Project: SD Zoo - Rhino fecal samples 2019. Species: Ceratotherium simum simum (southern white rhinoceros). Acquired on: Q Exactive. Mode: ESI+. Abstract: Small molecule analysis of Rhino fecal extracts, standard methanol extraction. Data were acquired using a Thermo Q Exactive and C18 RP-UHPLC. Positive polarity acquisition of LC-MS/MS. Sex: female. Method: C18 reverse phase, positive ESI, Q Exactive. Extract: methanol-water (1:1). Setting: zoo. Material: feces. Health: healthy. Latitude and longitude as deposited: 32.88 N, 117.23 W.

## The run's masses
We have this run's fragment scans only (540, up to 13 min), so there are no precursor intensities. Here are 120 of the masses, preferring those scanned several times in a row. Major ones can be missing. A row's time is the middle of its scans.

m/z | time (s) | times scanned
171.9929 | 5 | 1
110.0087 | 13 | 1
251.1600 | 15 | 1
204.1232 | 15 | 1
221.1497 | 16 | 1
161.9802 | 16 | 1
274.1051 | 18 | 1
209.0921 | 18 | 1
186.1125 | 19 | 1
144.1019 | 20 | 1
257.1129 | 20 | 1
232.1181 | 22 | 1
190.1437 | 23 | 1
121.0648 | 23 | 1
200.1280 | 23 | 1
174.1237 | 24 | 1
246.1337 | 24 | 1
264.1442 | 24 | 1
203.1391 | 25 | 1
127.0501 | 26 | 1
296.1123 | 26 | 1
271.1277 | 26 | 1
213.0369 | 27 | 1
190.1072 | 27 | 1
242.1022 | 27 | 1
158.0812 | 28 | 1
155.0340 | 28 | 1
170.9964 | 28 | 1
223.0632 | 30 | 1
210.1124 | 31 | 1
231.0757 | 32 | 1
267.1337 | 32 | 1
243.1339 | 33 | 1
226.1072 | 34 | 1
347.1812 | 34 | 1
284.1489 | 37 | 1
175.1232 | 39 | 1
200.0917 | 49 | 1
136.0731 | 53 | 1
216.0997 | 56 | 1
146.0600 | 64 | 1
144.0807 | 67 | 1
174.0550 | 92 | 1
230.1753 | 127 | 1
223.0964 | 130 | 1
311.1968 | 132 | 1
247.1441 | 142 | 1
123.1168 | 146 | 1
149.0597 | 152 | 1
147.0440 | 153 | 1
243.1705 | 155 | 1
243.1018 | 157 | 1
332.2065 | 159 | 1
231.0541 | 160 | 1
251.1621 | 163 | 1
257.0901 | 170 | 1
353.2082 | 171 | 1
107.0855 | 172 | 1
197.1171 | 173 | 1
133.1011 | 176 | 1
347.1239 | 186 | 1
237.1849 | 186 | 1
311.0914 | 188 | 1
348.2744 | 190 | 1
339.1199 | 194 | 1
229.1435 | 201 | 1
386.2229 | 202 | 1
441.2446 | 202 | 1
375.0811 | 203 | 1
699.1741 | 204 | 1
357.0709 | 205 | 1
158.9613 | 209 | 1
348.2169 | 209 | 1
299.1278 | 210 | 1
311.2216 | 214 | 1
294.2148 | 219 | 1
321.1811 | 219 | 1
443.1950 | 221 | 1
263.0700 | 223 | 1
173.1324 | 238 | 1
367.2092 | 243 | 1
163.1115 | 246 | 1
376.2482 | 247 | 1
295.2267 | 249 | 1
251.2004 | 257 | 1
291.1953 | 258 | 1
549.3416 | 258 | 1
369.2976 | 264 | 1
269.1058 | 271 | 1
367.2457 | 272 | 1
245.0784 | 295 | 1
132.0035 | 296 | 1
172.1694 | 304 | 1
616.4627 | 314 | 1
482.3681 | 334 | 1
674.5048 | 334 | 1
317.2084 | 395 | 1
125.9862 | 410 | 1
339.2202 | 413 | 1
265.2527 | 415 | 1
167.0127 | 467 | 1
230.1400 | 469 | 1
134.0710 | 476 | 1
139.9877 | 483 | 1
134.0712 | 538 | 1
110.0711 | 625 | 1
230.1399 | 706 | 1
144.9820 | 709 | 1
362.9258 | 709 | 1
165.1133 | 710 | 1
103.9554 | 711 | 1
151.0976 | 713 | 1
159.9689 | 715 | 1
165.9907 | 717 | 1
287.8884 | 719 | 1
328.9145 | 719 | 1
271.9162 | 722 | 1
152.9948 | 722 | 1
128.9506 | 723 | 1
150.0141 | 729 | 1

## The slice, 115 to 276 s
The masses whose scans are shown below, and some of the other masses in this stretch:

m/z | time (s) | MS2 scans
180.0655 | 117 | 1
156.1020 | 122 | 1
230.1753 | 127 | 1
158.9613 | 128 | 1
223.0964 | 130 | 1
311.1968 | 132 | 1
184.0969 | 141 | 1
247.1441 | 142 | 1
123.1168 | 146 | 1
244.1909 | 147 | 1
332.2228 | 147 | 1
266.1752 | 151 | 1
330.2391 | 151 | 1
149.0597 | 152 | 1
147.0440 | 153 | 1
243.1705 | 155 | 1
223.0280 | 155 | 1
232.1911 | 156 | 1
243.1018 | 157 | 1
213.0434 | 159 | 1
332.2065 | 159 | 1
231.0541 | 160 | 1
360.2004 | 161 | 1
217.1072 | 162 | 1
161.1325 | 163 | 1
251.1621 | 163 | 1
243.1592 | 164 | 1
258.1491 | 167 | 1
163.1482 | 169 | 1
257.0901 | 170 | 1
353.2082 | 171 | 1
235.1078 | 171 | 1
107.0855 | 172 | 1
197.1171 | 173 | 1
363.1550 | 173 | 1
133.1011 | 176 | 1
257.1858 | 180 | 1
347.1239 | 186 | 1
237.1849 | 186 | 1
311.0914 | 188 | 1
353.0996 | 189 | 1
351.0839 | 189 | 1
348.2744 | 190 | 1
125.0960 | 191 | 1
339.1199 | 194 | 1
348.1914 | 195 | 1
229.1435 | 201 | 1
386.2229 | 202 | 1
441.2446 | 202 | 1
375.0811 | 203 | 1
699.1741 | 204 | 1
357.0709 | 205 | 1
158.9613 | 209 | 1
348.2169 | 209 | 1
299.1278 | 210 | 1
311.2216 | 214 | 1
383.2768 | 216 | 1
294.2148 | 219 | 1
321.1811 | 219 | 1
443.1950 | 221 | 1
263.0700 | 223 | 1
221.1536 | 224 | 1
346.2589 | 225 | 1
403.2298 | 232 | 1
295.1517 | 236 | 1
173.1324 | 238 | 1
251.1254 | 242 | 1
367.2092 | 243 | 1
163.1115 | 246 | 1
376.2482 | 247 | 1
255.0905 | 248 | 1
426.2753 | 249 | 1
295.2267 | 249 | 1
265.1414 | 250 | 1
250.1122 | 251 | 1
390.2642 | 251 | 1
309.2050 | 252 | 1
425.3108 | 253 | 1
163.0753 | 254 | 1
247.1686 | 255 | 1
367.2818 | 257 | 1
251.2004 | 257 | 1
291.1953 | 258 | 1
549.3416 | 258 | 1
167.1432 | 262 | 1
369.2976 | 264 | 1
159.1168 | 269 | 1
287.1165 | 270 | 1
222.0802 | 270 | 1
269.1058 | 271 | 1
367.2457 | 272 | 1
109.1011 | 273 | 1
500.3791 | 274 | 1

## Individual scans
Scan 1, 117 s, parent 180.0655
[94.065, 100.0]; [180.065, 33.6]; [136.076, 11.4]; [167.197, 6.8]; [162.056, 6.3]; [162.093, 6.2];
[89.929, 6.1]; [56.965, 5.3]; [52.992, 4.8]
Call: [M+H]+ of C9H9NO3; probably 4-Acetamidobenzoic acid, CC(=O)Nc1ccc(C(=O)O)cc1 or a near isomer.
Chance of each structure for C9H9NO3 [M+H]+:
30% 4-Acetamidobenzoic acid, CC(=O)Nc1ccc(C(=O)O)cc1
70% not listed
Peaks:
m/z 94.065 C6H8N+ (C3H2O3 lost)
m/z 136.076 C8H10NO+ (CO2 lost)
m/z 162.056 C9H8NO2+ (H2O lost)
m/z 180.065 C9H10NO3+ (precursor)

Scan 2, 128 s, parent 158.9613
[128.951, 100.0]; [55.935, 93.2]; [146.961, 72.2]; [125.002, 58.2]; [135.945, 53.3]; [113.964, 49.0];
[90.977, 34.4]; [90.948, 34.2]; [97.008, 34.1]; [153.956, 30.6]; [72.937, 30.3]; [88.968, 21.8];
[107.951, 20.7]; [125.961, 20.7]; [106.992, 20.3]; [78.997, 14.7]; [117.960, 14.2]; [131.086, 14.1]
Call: Reads as salt cluster ion.

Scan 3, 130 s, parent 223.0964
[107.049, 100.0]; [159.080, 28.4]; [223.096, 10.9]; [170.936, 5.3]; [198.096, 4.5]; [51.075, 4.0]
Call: Likely formula C12H14O4 ([M+H]+, ion C12H15O4+).
Peaks:
m/z 107.049 C7H7O+
m/z 159.080 C11H11O+ (CH2O2 + H2O lost)
m/z 223.096 C12H15O4+ (precursor)

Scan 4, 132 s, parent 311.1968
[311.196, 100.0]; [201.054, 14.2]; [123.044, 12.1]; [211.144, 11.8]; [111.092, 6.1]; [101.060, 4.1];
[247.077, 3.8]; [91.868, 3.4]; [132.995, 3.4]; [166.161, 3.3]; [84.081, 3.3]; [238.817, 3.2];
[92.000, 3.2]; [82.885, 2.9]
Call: Tentative composition C16H27N2O4+. Another ion of the same compound would help confirm this.
Peaks:
m/z 84.081 C5H10N+
m/z 92.000 C4N2O+•
m/z 101.060 C5H9O2+
m/z 111.092 C6H11N2+
m/z 123.044 C7H7O2+
m/z 211.144 C11H19N2O2+
m/z 311.196 C16H27N2O4+ (precursor)

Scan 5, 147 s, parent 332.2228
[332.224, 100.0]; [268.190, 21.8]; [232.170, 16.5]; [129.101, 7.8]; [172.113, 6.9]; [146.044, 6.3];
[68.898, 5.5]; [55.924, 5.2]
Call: Tentative composition C20H30NO3+. A better scan would help confirm this.
Peaks:
m/z 232.170 C15H22NO+
m/z 268.190 C15H26NO3+ (C5H4 lost)
m/z 332.224 C20H30NO3+ (precursor)

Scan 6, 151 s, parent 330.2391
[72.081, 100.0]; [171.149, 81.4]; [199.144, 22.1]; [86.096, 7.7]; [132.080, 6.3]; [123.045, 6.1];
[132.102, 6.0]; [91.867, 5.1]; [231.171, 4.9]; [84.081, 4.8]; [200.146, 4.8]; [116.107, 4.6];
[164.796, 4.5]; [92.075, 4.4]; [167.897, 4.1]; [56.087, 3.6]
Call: Likely formula C16H31N3O4 ([M+H]+, ion C16H32N3O4+).
Chance of each structure for C16H31N3O4 [M+H]+:
29% Val-Val-Leu, CC(C)CC(NC(=O)C(NC(=O)C(N)C(C)C)C(C)C)C(=O)O
18% Val-Val-Ile, CCC(C)C(NC(=O)C(NC(=O)C(N)C(C)C)C(C)C)C(=O)O
53% not listed
Peaks:
m/z 72.081 C4H10N+
m/z 84.081 C5H10N+
m/z 86.096 C5H12N+
m/z 116.107 C6H14NO+
m/z 123.045 C7H7O2+
m/z 132.080 C9H10N+
m/z 132.102 C6H14NO2+
m/z 171.149 C9H19N2O+
m/z 199.144 C10H19N2O2+
m/z 231.171 C11H23N2O3+ (C5H9NO lost)

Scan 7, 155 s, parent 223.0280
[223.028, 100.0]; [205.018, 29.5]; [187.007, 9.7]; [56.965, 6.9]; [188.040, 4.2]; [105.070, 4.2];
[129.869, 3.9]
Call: Probably not a sample metabolite as such: calcium adduct ion, CaC9H11O4+.

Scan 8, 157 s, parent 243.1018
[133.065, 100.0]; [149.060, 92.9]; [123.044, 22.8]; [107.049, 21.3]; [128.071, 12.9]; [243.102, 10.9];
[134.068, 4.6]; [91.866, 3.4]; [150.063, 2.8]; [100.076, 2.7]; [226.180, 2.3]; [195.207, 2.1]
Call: Likely Equol, Oc1ccc(C2COc3cc(O)ccc3C2)cc1 (C15H14O3, [M+H]+). Class: Isoflavonoids.
Chance of each structure for C15H14O3 [M+H]+:
80% Equol, Oc1ccc(C2COc3cc(O)ccc3C2)cc1
4% 7,4'-Dihydroxyflavan, Oc1ccc(C2CCc3ccc(O)cc3O2)cc1
16% not listed
Peaks:
m/z 107.049 C7H7O+ hydroxybenzyl
m/z 123.044 C7H7O2+
m/z 133.065 C9H9O+
m/z 149.060 C9H9O2+ (C6H6O lost)
m/z 243.102 C15H15O3+ (precursor)

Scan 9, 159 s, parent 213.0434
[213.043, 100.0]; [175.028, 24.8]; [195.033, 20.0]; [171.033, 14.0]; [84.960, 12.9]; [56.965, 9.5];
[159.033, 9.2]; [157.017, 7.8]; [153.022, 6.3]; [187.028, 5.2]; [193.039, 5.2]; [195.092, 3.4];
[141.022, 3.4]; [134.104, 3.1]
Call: Probably not a sample metabolite as such: calcium adduct ion, CaC8H13O4+.

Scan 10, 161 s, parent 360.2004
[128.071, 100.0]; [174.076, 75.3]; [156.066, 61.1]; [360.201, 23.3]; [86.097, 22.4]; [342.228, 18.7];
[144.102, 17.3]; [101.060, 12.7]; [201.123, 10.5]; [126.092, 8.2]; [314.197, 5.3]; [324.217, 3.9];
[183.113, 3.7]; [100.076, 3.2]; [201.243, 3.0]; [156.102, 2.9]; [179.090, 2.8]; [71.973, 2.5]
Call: Likely formula C17H29NO7 ([M+H]+, ion C17H30NO7+). Class: Carboxylic acids and derivatives.
Peaks:
m/z 86.097 C5H12N+
m/z 101.060 C5H9O2+
m/z 126.092 C7H12NO+
m/z 128.071 C6H10NO2+
m/z 144.102 C7H14NO2+
m/z 156.066 C7H10NO3+
m/z 174.076 C7H12NO4+
m/z 360.201 C17H30NO7+ (precursor)

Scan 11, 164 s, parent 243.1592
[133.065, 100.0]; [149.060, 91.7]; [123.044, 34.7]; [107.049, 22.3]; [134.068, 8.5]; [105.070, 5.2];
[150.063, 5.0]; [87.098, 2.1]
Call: Tentative composition C13H23O4+. Another ion of the same compound would help confirm this.
Peaks:
m/z 105.070 C8H9+
m/z 107.049 C7H7O+
m/z 123.044 C7H7O2+
m/z 133.065 C9H9O+

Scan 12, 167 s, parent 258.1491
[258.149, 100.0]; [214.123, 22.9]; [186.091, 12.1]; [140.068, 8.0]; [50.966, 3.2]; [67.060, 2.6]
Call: Tentative composition C16H20NO2+. A better scan would help confirm this.
Peaks:
m/z 186.091 C12H12NO+ (C4H8O lost)
m/z 214.123 C14H16NO+ (C2H4O lost)
m/z 258.149 C16H20NO2+ (precursor)

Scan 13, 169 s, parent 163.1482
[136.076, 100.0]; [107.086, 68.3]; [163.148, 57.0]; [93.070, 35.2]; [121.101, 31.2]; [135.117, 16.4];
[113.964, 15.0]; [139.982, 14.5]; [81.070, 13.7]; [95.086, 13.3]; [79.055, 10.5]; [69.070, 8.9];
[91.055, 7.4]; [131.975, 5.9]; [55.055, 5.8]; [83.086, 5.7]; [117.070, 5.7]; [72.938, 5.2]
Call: Ion formula C12H19+; adduct and structure open.
Peaks:
m/z 55.055 C4H7+
m/z 69.070 C5H9+ (C7H10 lost)
m/z 79.055 C6H7+ (C6H12 lost)
m/z 81.070 C6H9+ (C6H10 lost)
m/z 83.086 C6H11+ (C6H8 lost)
m/z 91.055 C7H7+ (C5H12 lost)
m/z 93.070 C7H9+ (C5H10 lost)
m/z 95.086 C7H11+ (C5H8 lost)
m/z 107.086 C8H11+ (C4H8 lost)
m/z 121.101 C9H13+ (C3H6 lost)
m/z 135.117 C10H15+ (C2H4 lost)
m/z 163.148 C12H19+ (precursor)

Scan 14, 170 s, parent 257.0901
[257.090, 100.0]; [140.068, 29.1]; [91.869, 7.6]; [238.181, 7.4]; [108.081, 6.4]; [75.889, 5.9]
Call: Tentative composition C12H14N2NaO3+. Another ion of the same compound would help confirm this.

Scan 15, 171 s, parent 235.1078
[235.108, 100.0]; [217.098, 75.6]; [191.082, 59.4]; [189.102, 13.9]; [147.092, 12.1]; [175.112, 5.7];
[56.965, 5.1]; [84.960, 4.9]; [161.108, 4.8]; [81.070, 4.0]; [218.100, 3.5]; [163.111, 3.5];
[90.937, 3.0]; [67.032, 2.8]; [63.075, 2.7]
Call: Tentatively 4-(2-hydroxyethyl)-6,7-dimethyl-1H-quinoxaline-2,3-dione, Cc1cc2[nH]c(=O)c(=O)n(CCO)c2cc1C (C12H14N2O3, [M+H]+).
Chance of each structure for C12H14N2O3 [M+H]+:
55% 4-(2-hydroxyethyl)-6,7-dimethyl-1H-quinoxaline-2,3-dione, Cc1cc2[nH]c(=O)c(=O)n(CCO)c2cc1C
45% not listed
Peaks:
m/z 81.070 C6H9+
m/z 147.092 C9H11N2+ (C3H4O3 lost)
m/z 161.108 C10H13N2+ (C2H2O3 lost)
m/z 189.102 C11H13N2O+ (CH2O2 lost)
m/z 191.082 C10H11N2O2+ (C2H4O lost)
m/z 217.098 C12H13N2O2+ (H2O lost)
m/z 235.108 C12H15N2O3+ (precursor)

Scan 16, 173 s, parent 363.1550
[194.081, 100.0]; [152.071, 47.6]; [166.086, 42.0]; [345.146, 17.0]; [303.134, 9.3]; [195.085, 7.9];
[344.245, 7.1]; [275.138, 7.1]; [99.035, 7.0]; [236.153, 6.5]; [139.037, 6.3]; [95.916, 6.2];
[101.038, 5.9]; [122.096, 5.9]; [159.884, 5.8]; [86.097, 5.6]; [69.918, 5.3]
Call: Tentative composition C18H23N2O6+.
Peaks:
m/z 86.097 C5H12N+
m/z 101.038 C8H5+
m/z 122.096 C8H12N+
m/z 152.071 C8H10NO2+
m/z 166.086 C9H12NO2+
m/z 194.081 C10H12NO3+
m/z 303.134 C16H19N2O4+ (C2H4O2 lost)

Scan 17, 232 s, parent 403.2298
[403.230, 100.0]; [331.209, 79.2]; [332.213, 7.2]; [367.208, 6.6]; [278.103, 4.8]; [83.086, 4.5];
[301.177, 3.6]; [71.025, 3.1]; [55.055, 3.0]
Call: Likely formula C18H36O8 ([M+Na]+, ion C18H36NaO8+). A better scan would help confirm this.
Chance of each structure for C18H36O8 [M+Na]+:
27% CCC(C)COCCOCCOCCOCCOCCOCCC(=O)O
24% CCCCCOCCOCCOCCOCCOCCOCCC(=O)O
49% not listed
Peaks:
m/z 83.086 C6H11+
m/z 331.209 C15H32NaO6+ (C3H4O2 lost)
m/z 403.230 C18H36NaO8+ (precursor)

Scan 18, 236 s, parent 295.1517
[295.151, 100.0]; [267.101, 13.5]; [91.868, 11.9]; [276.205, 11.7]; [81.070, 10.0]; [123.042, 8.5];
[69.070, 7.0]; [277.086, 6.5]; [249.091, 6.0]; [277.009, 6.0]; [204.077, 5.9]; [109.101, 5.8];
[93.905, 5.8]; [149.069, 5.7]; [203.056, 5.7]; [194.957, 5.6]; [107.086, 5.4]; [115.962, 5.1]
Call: Tentative composition C14H24NaO5+. A better scan would help confirm this.

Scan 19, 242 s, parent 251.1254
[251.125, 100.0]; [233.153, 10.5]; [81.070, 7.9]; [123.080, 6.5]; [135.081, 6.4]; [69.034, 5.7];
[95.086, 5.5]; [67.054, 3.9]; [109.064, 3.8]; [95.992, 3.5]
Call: Tentative composition C12H20NaO4+. A better scan would help confirm this.
Peaks:
m/z 67.054 C5H7+
m/z 69.034 C4H5O+
m/z 81.070 C6H9+
m/z 95.086 C7H11+
m/z 109.064 C7H9O+
m/z 123.080 C8H11O+
m/z 135.081 C9H11O+
m/z 251.125 C12H20NaO4+ (precursor)

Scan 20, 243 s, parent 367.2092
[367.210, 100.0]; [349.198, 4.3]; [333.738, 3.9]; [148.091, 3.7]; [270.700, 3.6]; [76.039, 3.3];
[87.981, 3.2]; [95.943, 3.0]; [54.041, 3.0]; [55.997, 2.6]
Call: Tentative composition C18H32NaO6+. A better scan would help confirm this.

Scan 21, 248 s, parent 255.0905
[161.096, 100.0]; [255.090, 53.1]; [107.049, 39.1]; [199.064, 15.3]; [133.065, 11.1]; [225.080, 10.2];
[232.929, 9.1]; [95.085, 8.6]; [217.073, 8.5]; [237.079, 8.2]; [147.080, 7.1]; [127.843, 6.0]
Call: Neutral losses: CH2O to 225.080. By mass alone: 107.049 C7H7O+, 95.085 C7H11+. No formula scored well. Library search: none.

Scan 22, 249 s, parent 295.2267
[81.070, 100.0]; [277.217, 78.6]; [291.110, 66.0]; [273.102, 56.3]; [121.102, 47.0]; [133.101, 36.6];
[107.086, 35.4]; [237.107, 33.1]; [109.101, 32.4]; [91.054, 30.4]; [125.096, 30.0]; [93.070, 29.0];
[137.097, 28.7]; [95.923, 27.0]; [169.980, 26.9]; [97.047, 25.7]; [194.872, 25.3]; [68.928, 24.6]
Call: Ion formula C18H31O3+; adduct and structure open. Class: Fatty Acyls.
Peaks:
m/z 81.070 C6H9+
m/z 91.054 C7H7+
m/z 93.070 C7H9+
m/z 107.086 C8H11+
m/z 109.101 C8H13+
m/z 121.102 C9H13+
m/z 125.096 C8H13O+
m/z 133.101 C10H13+
m/z 277.217 C18H29O2+ (H2O lost)

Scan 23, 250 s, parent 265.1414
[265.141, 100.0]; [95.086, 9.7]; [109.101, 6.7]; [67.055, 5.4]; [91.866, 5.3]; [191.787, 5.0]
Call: Tentative composition C13H22NaO4+. A better scan would help confirm this.
Chance of each structure for C13H22O4 [M+Na]+:
9% methyl 2-acetyloxy-1-butylcyclopentane-1-carboxylate, CCCCC1(C(=O)OC)CCCC1OC(C)=O
3% COC(=O)C1(CC(C)C)CCCC1OC(C)=O
88% not listed
Peaks:
m/z 67.055 C5H7+
m/z 95.086 C7H11+
m/z 109.101 C8H13+
m/z 265.141 C13H22NaO4+ (precursor)

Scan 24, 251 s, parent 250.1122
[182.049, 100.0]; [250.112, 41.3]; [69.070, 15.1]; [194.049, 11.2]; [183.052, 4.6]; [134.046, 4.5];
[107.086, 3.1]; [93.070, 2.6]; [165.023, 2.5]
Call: Tentatively N-(3-methylbut-2-enyl)-2-methylsulfanyl-7H-purin-6-amine, CSc1nc(NCC=C(C)C)c2[nH]cnc2n1 (C11H15N5S, [M+H]+).
Chance of each structure for C11H15N5S [M+H]+:
62% N-(3-methylbut-2-enyl)-2-methylsulfanyl-7H-purin-6-amine, CSc1nc(NCC=C(C)C)c2[nH]cnc2n1
38% not listed
Peaks:
m/z 69.070 C5H9+
m/z 134.046 C5H4N5+
m/z 182.049 C6H8N5S+ (C5H8 lost)
m/z 194.049 C7H8N5S+ (C4H8 lost)
m/z 250.112 C11H16N5S+ (precursor)

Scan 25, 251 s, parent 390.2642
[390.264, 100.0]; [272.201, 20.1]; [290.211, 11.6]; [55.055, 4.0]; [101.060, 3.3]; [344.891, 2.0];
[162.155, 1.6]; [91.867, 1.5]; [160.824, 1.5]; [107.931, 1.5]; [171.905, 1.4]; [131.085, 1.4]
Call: Ion formula C23H36NO4+; adduct and structure open. A better scan would help confirm this.
Peaks:
m/z 55.055 C4H7+
m/z 101.060 C5H9O2+
m/z 131.085 C10H11+
m/z 272.201 C18H26NO+
m/z 290.211 C18H28NO2+
m/z 390.264 C23H36NO4+ (precursor)

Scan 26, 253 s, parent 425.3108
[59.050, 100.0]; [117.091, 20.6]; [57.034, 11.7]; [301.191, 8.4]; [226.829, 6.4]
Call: Likely PPG (7), CC(O)COC(C)COC(C)COC(C)COC(C)COC(C)COC(C)CO (C21H44O8, [M+H]+). Class: Organooxygen compounds.
Chance of each structure for C21H44O8 [M+H]+:
81% PPG (7), CC(O)COC(C)COC(C)COC(C)COC(C)COC(C)COC(C)CO
9% CC(O)COCC(C)OCC(C)OCC(C)OCC(C)OCC(C)OCC(C)O
10% not listed
Peaks:
m/z 57.034 C3H5O+
m/z 59.050 C3H7O+
m/z 117.091 C6H13O2+

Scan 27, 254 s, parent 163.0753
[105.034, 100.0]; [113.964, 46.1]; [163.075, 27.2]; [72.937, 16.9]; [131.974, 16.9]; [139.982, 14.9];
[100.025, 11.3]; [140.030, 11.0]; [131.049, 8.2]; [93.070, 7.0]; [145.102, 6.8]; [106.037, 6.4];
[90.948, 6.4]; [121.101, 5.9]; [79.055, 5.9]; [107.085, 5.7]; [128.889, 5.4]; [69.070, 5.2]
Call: Ion formula C10H11O2+; adduct and structure open.

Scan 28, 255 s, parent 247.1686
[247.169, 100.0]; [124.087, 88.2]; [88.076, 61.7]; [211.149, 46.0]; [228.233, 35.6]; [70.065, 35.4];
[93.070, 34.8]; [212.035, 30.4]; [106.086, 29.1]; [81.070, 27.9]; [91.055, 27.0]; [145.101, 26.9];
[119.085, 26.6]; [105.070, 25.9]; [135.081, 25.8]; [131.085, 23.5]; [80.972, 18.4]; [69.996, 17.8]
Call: The ion at 124.087 would be the monomer if this is a proton-bound dimer. Neutral losses: 2 H2O to 211.149. By mass alone: 145.101 C11H13+, 135.081 C9H11O+, 131.085 C10H11+, 124.087 C6H10N3+, 119.085 C9H11+, 105.070 C8H9+, 93.070 C7H9+, 91.055 C7H7+, 81.070 C6H9+, 70.065 C4H8N+. Often a marker: 91.055 (benzyl or tropylium), 70.065 (proline immonium); isomers are possible. No formula scored well. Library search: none.

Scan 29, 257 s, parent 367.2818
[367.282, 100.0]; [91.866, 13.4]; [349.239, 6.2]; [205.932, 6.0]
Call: Tentative composition C20H40NaO4+. A better scan would help confirm this.

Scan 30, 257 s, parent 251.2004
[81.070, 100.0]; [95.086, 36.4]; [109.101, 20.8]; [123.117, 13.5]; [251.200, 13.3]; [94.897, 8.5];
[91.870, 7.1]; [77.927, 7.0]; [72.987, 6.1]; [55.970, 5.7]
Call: Likely formula C16H26O2 ([M+H]+, ion C16H27O2+).
Peaks:
m/z 81.070 C6H9+
m/z 95.086 C7H11+
m/z 109.101 C8H13+
m/z 123.117 C9H15+
m/z 251.200 C16H27O2+ (precursor)

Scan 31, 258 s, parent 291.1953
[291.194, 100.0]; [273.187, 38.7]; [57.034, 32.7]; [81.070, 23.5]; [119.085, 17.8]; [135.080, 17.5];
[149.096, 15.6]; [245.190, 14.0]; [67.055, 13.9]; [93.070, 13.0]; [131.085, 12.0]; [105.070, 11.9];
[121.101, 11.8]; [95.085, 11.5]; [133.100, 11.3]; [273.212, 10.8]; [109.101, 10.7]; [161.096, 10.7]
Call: Ion formula C18H27O3+; adduct and structure open.
Peaks:
m/z 57.034 C3H5O+
m/z 67.055 C5H7+
m/z 81.070 C6H9+
m/z 93.070 C7H9+
m/z 95.085 C7H11+
m/z 105.070 C8H9+
m/z 109.101 C8H13+
m/z 119.085 C9H11+
m/z 121.101 C9H13+
m/z 131.085 C10H11+
m/z 133.100 C10H13+
m/z 135.080 C9H11O+
m/z 149.096 C10H13O+
m/z 161.096 C11H13O+
m/z 245.190 C17H25O+ (CH2O2 lost)
m/z 291.194 C18H27O3+ (precursor)

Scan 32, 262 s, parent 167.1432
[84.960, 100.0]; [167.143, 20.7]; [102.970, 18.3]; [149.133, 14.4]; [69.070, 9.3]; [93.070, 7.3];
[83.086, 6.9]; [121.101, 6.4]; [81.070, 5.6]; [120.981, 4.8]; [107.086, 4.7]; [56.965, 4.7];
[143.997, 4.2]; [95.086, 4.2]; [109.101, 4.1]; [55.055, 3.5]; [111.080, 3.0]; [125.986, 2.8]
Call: Ion formula C11H19O+; adduct and structure open. Much of the strong signal is not assigned to this ion.

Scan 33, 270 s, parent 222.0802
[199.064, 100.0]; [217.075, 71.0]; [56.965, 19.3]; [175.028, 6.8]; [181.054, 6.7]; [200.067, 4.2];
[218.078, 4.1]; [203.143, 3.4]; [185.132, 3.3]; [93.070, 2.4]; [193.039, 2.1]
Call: Probably not a sample metabolite as such: calcium adduct ion, CaC10H16NO2+.

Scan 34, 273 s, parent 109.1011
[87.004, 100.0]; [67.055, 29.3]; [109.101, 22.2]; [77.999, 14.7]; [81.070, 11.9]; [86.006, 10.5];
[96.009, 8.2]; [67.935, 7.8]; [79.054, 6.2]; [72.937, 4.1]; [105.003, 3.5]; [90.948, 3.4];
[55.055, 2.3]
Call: Ion formula C8H13+; adduct and structure open. A better scan would help confirm this. Much of the strong signal is not assigned to this ion.

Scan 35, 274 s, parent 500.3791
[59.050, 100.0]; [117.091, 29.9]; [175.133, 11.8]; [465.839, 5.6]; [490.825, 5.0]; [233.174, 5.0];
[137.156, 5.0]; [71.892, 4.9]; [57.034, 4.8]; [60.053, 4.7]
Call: Likely PPG (8), CC(O)COC(C)COC(C)COC(C)COC(C)COC(C)COC(C)COC(C)CO (C24H50O9, [M+NH4]+). Class: Organooxygen compounds.
Chance of each structure for C24H50O9 [M+NH4]+:
71% PPG (8), CC(O)COC(C)COC(C)COC(C)COC(C)COC(C)COC(C)COC(C)CO
6% CC(O)COC(C)COC(C)COC(C)COCC(C)OCC(C)OCC(C)OCC(C)O
23% not listed
Peaks:
m/z 57.034 C3H5O+
m/z 59.050 C3H7O+
m/z 117.091 C6H13O2+
m/z 175.133 C9H19O3+
m/z 233.174 C12H25O4+

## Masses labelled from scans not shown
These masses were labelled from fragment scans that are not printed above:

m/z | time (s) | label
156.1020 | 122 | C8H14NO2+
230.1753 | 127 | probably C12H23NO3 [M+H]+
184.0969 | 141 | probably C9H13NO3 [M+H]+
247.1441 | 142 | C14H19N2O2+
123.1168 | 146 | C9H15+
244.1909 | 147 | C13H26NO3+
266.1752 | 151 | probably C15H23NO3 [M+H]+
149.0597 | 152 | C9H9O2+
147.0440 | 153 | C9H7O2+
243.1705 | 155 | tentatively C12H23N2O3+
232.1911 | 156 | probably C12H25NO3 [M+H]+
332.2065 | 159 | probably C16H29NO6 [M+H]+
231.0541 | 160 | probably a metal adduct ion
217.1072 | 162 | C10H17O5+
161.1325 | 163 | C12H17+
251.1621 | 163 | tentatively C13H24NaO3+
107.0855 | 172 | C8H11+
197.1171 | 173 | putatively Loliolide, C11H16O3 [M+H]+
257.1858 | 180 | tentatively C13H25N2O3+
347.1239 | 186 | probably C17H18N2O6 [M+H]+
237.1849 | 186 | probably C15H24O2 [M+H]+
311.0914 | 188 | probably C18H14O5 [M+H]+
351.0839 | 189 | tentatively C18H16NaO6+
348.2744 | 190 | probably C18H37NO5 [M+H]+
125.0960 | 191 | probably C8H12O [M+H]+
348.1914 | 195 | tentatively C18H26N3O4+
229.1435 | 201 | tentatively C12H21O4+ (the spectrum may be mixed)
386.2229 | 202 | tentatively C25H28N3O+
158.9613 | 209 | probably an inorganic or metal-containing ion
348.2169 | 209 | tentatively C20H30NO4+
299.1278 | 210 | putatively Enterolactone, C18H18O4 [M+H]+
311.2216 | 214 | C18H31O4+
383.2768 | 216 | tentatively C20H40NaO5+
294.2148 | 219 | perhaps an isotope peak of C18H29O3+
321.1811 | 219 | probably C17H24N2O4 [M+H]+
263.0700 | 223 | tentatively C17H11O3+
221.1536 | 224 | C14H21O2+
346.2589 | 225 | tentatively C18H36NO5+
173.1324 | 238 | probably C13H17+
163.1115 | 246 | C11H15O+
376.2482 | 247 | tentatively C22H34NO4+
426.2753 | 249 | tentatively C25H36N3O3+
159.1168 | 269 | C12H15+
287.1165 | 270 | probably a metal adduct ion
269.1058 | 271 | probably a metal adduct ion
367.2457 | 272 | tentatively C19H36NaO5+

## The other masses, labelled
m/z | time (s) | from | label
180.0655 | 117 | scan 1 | likely 4-Acetamidobenzoic acid or an isomer, C9H9NO3 [M+H]+
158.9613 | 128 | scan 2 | probably a salt cluster ion
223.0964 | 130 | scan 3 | probably C12H14O4 [M+H]+
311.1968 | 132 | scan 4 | tentatively C16H27N2O4+
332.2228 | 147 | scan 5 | tentatively C20H30NO3+
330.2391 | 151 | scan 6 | probably C16H31N3O4 [M+H]+
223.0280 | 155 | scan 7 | probably a calcium adduct ion
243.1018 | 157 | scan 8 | likely Equol, C15H14O3 [M+H]+
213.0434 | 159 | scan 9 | probably a calcium adduct ion
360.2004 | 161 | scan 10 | probably C17H29NO7 [M+H]+
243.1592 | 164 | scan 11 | tentatively C13H23O4+
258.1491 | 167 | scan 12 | tentatively C16H20NO2+
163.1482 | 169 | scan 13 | C12H19+
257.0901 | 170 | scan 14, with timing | probably [M+Na]+ of the molecule that gives 235.1078 (C12H14N2O3)
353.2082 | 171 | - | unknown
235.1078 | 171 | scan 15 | tentatively 4-(2-hydroxyethyl)-6,7-dimethyl-1H-quinoxaline-2,3-dione, C12H14N2O3 [M+H]+
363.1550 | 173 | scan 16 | tentatively C18H23N2O6+
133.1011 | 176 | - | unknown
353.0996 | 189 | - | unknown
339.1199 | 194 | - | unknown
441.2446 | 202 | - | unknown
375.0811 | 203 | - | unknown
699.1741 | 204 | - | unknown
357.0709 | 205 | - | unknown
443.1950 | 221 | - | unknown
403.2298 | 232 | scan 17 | probably C18H36O8 [M+Na]+
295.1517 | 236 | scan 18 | tentatively C14H24NaO5+
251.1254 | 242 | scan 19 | tentatively C12H20NaO4+
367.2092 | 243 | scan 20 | tentatively C18H32NaO6+
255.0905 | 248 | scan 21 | unknown
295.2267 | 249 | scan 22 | C18H31O3+
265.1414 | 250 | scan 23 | tentatively C13H22NaO4+
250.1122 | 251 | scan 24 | tentatively N-(3-methylbut-2-enyl)-2-methylsulfanyl-7H-purin-6-amine, C11H15N5S [M+H]+
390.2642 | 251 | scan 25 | probably C23H36NO4+
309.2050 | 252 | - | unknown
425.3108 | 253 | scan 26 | likely PPG (7), C21H44O8 [M+H]+, usually a lab contaminant
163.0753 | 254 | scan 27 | probably C10H11O2+
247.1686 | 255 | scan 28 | unknown
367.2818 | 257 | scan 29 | tentatively C20H40NaO4+
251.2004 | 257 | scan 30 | probably C16H26O2 [M+H]+
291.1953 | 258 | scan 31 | C18H27O3+
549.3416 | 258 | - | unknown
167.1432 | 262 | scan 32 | probably C11H19O+ (the spectrum may be mixed)
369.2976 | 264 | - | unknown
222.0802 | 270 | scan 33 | probably a calcium adduct ion
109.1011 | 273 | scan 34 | probably C8H13+ (the spectrum may be mixed)
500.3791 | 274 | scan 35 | likely PPG (8), C24H50O9 [M+NH4]+, usually a lab contaminant

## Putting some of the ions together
- At 171 s, 2 masses probably come from one molecule, tentatively 4-(2-hydroxyethyl)-6,7-dimethyl-1H-quinoxaline-2,3-dione (C12H14N2O3): 235.1078 [M+H]+ and 257.0901 [M+Na]+.